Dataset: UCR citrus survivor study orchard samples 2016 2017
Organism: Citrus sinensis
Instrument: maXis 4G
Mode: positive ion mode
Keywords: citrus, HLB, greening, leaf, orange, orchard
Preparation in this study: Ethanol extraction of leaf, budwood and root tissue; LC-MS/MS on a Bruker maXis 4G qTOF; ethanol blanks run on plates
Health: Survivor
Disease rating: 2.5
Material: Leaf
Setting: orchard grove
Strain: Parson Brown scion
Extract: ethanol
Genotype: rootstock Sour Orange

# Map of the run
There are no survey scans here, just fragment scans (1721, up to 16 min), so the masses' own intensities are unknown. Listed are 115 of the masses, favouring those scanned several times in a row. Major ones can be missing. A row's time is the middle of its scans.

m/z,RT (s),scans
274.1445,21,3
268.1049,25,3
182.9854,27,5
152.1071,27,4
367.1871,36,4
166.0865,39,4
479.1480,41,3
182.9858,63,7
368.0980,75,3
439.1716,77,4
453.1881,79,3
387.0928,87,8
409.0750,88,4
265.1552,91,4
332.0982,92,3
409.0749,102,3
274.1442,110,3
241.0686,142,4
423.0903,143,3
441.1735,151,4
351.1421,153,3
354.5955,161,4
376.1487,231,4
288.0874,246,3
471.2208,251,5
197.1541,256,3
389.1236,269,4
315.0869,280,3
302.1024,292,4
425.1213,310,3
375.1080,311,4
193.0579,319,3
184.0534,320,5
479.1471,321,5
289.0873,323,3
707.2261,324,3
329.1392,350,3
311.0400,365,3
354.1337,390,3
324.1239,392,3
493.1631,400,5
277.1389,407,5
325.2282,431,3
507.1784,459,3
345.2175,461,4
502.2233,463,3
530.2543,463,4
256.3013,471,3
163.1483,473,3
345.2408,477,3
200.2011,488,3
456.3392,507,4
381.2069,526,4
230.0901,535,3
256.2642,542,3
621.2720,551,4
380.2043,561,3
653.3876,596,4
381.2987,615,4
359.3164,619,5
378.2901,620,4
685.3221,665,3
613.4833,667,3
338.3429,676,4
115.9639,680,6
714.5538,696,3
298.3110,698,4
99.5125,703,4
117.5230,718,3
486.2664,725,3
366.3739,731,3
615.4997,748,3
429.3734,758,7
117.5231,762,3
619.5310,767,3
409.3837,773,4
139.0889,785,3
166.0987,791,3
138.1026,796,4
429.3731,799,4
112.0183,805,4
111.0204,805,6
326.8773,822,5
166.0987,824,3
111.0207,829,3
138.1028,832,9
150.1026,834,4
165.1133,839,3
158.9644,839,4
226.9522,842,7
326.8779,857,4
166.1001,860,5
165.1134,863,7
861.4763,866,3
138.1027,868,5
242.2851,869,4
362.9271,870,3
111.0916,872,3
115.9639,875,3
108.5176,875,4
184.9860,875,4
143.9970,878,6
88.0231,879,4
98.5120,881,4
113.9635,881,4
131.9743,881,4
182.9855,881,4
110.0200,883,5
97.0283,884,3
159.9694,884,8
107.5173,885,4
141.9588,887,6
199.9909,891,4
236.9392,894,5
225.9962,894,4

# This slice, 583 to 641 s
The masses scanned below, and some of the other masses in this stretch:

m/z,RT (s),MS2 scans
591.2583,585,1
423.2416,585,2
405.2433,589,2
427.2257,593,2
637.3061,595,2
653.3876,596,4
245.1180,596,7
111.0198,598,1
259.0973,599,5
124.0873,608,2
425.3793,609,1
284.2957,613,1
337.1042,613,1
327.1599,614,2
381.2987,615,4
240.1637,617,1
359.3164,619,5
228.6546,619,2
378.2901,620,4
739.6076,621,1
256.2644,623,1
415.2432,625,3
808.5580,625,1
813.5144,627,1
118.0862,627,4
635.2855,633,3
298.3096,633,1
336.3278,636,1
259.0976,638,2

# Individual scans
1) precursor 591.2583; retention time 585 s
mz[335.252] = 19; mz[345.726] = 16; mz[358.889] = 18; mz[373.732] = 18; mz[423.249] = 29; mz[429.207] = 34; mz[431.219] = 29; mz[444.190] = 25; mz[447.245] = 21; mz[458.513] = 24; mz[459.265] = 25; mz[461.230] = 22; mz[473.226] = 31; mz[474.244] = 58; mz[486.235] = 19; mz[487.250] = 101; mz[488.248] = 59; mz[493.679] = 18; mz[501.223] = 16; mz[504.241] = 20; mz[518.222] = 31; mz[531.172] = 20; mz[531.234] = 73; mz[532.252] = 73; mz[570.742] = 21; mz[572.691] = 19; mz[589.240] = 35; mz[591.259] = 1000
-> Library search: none. No confident formula. Losses from the precursor: C2H4O2 to 531.234, C6H10O5 to 429.207.

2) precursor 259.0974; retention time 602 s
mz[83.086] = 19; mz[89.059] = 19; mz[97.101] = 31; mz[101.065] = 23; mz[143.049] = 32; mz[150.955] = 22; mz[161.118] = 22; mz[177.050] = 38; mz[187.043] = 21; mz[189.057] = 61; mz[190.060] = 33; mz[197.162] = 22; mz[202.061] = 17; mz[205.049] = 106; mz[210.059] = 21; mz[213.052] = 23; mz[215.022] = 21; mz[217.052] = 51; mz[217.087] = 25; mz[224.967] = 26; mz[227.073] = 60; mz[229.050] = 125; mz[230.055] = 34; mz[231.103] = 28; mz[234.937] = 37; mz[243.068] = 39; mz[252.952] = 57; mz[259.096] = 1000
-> Tentative composition C15H15O4+.

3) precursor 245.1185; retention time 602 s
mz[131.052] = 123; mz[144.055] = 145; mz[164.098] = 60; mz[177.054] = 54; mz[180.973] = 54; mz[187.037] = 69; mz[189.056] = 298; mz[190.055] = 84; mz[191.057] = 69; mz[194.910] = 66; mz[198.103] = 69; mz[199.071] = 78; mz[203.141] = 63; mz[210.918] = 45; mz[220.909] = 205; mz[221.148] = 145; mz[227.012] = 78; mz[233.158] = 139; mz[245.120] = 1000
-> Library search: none. No confident formula. Losses from the precursor: C4H8 to 189.056, C5H8 to 177.054.

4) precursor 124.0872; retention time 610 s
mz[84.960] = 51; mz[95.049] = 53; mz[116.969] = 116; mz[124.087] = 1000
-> Tentative composition C6H10N3+. A better scan would help confirm this.

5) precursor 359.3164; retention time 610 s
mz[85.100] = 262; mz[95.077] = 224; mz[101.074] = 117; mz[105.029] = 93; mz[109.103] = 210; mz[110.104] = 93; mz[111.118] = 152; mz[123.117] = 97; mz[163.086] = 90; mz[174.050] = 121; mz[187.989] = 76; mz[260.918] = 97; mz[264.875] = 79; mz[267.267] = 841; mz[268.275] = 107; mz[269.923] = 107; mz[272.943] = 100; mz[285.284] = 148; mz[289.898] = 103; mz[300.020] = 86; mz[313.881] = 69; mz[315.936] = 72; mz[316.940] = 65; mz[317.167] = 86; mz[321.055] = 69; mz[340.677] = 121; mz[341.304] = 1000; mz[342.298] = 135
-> C21H43O4+; most likely C21H42O4 as [M+H]+. No structure assigned. (p = 0.79).
Peak assignments: 85.100: C6H13+; 111.118: C8H15+; 123.117: C9H15+; 267.267: C18H35O+ (loss of C3H8O3); 341.304: C21H41O3+ (loss of H2O)

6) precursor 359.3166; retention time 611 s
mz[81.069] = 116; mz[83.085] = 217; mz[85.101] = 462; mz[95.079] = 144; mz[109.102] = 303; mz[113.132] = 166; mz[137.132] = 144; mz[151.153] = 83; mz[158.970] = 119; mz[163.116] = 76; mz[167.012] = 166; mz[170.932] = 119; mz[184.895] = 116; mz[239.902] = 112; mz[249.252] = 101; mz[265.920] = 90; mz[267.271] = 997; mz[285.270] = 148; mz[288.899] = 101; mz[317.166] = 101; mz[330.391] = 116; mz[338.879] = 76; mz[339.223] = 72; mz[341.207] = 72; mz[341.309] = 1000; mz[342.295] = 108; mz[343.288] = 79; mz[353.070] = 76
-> C21H43O4+; most likely C21H42O4 as [M+H]+. No structure assigned.

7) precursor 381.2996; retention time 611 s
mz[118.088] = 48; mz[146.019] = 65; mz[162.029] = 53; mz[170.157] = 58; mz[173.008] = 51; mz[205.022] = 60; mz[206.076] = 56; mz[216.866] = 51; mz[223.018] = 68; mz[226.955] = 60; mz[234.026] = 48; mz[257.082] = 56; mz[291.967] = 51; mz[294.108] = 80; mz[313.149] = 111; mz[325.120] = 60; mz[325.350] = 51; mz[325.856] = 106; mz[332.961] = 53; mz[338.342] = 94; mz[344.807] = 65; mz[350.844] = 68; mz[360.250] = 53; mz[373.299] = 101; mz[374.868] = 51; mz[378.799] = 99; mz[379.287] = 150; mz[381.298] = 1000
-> Comes out with scan 5, and together they fit one molecule, C21H42O4, as [M+H]+ there and [M+Na]+ here. From this scan alone: Tentative composition C23H41O4+. A better scan would help confirm this.

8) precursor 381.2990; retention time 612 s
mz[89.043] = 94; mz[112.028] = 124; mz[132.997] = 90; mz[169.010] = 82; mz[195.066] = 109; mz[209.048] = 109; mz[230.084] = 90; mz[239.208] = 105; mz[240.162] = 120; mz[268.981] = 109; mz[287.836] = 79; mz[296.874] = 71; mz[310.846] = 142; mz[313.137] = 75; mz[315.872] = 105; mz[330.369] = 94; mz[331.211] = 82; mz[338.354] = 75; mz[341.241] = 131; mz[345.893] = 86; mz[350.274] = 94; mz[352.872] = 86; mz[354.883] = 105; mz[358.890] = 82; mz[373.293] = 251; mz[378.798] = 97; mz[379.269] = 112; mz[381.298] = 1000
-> Appears at about the same time as scan 5, and together they fit one molecule, C21H42O4, as [M+H]+ there and [M+Na]+ here. Without that clue: Tentative composition C23H41O4+. A better scan would help confirm this. Much of the strong signal is not assigned to this ion.

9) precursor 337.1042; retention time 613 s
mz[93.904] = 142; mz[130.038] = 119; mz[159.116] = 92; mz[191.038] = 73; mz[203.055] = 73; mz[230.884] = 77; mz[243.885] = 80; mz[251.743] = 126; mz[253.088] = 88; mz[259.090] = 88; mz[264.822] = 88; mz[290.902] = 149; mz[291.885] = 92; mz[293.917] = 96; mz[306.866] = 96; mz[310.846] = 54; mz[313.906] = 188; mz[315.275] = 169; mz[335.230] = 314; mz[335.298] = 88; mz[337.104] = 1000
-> Tentative composition C18H18NaO5+. A better scan would help confirm this.

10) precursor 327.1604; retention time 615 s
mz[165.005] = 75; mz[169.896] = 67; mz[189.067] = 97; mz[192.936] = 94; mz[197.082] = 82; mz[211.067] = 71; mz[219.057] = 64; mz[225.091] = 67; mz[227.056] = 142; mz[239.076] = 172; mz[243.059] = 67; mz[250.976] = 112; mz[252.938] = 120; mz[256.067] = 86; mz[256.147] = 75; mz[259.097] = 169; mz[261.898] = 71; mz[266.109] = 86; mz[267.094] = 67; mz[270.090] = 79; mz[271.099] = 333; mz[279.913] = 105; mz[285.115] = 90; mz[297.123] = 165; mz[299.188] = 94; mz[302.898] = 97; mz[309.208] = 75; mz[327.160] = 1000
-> Tentative composition C20H23O4+. A better scan would help confirm this.

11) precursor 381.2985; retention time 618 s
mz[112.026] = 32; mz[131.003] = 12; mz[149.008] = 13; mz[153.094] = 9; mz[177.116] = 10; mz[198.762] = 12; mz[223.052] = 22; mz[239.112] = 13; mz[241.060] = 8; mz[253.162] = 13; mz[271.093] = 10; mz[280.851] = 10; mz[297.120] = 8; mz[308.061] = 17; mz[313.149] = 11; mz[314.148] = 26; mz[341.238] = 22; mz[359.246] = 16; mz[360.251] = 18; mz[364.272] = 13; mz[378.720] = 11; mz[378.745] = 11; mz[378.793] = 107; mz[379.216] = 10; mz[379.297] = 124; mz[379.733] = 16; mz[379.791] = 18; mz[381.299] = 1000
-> Comes out with scan 5, and together they fit one molecule, C21H42O4, as [M+H]+ there and [M+Na]+ here. Without that clue: Tentative composition C23H41O4+. A better scan would help confirm this.

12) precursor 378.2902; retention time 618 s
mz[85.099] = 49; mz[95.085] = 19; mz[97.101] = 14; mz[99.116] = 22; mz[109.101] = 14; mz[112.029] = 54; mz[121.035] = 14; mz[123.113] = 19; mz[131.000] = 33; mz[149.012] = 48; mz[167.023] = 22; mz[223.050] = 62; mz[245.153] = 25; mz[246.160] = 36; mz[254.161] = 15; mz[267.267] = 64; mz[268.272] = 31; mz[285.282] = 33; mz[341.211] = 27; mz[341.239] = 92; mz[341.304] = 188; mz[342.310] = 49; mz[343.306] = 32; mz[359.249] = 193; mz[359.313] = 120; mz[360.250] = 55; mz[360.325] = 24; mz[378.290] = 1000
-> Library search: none. No confident formula. Low-mass fragments fit 109.101 C8H13+, 99.116 C7H15+, 97.101 C7H13+.

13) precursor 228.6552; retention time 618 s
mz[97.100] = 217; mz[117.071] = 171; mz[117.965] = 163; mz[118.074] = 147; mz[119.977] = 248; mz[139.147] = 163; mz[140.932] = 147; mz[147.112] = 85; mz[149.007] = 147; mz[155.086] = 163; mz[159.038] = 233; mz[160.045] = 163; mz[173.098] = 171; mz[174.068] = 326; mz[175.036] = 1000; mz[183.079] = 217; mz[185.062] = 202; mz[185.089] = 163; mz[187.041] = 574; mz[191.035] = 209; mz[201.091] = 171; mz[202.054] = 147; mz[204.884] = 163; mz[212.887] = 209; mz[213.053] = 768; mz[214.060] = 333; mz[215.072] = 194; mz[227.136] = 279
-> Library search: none. No confident formula.

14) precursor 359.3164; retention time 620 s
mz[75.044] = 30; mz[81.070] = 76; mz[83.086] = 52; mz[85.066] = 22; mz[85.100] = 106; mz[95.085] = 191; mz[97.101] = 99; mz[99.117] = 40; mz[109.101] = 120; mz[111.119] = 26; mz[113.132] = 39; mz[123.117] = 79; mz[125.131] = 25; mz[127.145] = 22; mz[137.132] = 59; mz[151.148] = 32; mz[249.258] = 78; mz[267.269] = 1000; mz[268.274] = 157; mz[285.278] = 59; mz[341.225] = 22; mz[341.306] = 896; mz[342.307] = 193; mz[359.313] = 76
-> [M+H]+ of C21H42O4. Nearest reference: MG 18:0; the fit is partial. The spectrum gives chain length, not branching or attachment site.
Peak assignments: 75.044: C3H7O2+; 81.070: C6H9+; 83.086: C6H11+; 85.100: C6H13+; 95.085: C7H11+; 97.101: C7H13+; 99.117: C7H15+; 109.101: C8H13+; 123.117: C9H15+; 137.132: C10H17+; 151.148: C11H19+; 249.258: C18H33+; 267.269: C18H35O+ (loss of C3H8O3); 285.278: C18H37O2+ (loss of C3H6O2); 341.306: C21H41O3+ (loss of H2O); 359.313: C21H43O4+ precursor

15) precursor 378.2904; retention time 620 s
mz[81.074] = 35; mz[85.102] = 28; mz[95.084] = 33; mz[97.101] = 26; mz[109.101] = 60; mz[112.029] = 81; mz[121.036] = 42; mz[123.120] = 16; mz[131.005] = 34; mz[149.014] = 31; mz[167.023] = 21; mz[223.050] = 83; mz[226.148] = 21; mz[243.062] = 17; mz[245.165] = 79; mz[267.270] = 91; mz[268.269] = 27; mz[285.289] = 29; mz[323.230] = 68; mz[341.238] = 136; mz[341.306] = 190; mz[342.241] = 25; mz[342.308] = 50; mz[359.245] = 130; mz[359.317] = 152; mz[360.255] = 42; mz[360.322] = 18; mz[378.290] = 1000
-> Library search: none. No confident formula. Low-mass fragments fit 97.101 C7H13+, 85.102 C6H13+.

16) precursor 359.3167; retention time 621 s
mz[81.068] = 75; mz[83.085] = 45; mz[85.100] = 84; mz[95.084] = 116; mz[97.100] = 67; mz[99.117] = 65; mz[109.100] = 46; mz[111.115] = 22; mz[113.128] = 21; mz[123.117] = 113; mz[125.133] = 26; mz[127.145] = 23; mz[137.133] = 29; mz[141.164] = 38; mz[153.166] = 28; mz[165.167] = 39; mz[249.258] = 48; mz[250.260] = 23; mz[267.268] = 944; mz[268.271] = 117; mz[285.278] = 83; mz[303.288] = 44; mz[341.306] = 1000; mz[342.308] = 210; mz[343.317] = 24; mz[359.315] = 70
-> Composition C21H43O4+; not identified further. (p = 1.00). Likely class: Glycerolipids.
Peak assignments: 81.068: C6H9+; 83.085: C6H11+; 85.100: C6H13+; 95.084: C7H11+; 97.100: C7H13+; 99.117: C7H15+; 109.100: C8H13+; 123.117: C9H15+; 249.258: C18H33+; 267.268: C18H35O+ (loss of C3H8O3); 285.278: C18H37O2+ (loss of C3H6O2); 303.288: C18H39O3+ (loss of C3H4O); 341.306: C21H41O3+ (loss of H2O); 359.315: C21H43O4+ precursor

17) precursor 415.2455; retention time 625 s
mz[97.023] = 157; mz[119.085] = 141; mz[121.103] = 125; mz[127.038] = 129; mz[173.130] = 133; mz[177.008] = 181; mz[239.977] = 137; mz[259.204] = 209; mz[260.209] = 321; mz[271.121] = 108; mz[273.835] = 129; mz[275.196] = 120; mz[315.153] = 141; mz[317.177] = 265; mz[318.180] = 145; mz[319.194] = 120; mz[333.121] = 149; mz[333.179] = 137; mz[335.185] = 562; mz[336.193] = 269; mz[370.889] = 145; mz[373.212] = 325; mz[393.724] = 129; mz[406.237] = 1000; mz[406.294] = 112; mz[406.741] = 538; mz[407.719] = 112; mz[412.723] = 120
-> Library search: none. No confident formula. Low-mass fragments fit 119.085 C9H11+.

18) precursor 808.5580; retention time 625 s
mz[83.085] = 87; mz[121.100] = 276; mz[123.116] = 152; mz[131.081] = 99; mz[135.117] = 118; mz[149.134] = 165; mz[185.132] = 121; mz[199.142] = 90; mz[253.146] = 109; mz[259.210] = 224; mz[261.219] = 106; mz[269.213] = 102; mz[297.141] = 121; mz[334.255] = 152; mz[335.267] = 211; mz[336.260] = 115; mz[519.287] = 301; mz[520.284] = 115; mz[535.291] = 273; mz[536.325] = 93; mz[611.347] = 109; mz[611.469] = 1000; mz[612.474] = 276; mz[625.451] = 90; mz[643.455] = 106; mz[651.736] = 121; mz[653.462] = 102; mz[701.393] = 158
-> Tentative composition C45H78NO11+. (p = 0.54).
Peak assignments: 83.085: C6H11+; 121.100: C9H13+; 123.116: C9H15+; 135.117: C10H15+; 185.132: C14H17+; 261.219: C18H29O+; 334.255: C24H32N+; 535.291: C29H43O9+; 536.325: C29H46NO8+; 611.347: C32H51O11+; 625.451: C32H65O11+; 643.455: C39H63O7+; 653.462: C37H65O9+

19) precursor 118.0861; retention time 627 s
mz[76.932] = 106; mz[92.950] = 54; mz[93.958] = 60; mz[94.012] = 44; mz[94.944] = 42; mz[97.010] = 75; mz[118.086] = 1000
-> Tentative composition C5H12NO2+. A better scan would help confirm this.

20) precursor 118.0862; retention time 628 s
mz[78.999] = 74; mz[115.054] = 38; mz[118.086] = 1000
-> Tentative composition C5H12NO2+. A better scan would help confirm this.

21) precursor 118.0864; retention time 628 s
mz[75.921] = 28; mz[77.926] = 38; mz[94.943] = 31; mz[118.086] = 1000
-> Tentative composition C5H12NO2+.

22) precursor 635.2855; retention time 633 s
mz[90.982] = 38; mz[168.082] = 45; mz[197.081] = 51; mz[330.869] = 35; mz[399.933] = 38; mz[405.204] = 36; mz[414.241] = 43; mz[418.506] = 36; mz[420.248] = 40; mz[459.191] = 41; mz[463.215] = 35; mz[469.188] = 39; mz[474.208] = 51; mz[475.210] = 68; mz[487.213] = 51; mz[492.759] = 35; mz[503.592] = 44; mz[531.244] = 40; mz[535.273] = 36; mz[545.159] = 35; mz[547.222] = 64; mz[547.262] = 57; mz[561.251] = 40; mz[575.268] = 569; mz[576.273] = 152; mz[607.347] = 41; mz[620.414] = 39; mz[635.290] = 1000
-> C37H39N4O6+; most likely C37H38N4O6 as [M+H]+. No structure assigned. A better scan would help confirm this. (p = 0.80).
Peak assignments: 168.082: C12H10N+; 474.208: C32H28NO3+; 531.244: C31H35N2O6+; 535.273: C33H35N4O3+; 547.222: C34H31N2O5+ (loss of C3H8N2O); 547.262: C35H35N2O4+ (loss of C2H4N2O2); 561.251: C34H33N4O4+ (loss of C3H6O2); 575.268: C35H35N4O4+ (loss of C2H4O2); 635.290: C37H39N4O6+ precursor

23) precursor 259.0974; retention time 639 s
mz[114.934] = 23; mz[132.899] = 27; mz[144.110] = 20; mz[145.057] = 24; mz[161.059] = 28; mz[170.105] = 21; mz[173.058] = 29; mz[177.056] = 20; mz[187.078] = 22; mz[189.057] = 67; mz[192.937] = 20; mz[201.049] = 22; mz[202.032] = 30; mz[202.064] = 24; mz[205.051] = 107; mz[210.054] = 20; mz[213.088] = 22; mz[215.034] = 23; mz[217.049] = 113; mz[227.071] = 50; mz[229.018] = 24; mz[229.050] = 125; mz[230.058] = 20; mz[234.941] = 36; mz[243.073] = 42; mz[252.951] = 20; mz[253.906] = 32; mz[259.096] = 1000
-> Composition C15H15O4+; not identified further.

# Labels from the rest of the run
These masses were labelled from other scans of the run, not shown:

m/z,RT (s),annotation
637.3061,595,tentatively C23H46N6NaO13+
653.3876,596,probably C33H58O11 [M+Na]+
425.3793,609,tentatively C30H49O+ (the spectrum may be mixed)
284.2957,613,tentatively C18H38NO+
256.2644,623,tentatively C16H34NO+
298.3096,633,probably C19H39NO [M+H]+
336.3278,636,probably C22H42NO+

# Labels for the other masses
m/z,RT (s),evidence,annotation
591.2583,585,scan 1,no label
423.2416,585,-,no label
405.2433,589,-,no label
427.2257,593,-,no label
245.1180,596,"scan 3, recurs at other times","no label (perhaps background, or a peak's tail)"
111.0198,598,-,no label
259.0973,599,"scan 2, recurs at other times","tentatively C15H15O4+ (perhaps background, or a peak's tail)"
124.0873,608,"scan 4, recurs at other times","tentatively C6H10N3+ (perhaps background, or a peak's tail)"
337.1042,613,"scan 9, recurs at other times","tentatively C18H18NaO5+ (perhaps background, or a peak's tail)"
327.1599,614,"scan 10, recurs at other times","tentatively C20H23O4+ (perhaps background, or a peak's tail)"
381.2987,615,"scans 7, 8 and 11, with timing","tentatively C23H41O4+, though it may just be [M+Na]+ of the molecule that gives 359.3164 (tentatively MG 18:0 or an isomer)"
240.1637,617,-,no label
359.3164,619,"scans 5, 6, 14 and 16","tentatively MG 18:0 or an isomer, C21H42O4 [M+H]+"
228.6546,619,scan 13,no label
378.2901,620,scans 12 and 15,no label
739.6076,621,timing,probably [2M+Na]+ of the molecule that gives 359.3164 (tentatively MG 18:0 or an isomer)
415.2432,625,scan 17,no label
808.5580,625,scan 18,tentatively C45H78NO11+
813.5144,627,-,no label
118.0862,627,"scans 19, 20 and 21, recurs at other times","tentatively C5H12NO2+ (perhaps background, or a peak's tail)"
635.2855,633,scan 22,probably C37H38N4O6 [M+H]+
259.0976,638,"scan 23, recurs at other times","probably C15H15O4+ (perhaps background, or a peak's tail)"

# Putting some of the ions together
- At 619 s, 2 masses probably come from one molecule, tentatively MG 18:0 or an isomer (C21H42O4): 359.3164 [M+H]+ and 739.6076 [2M+Na]+.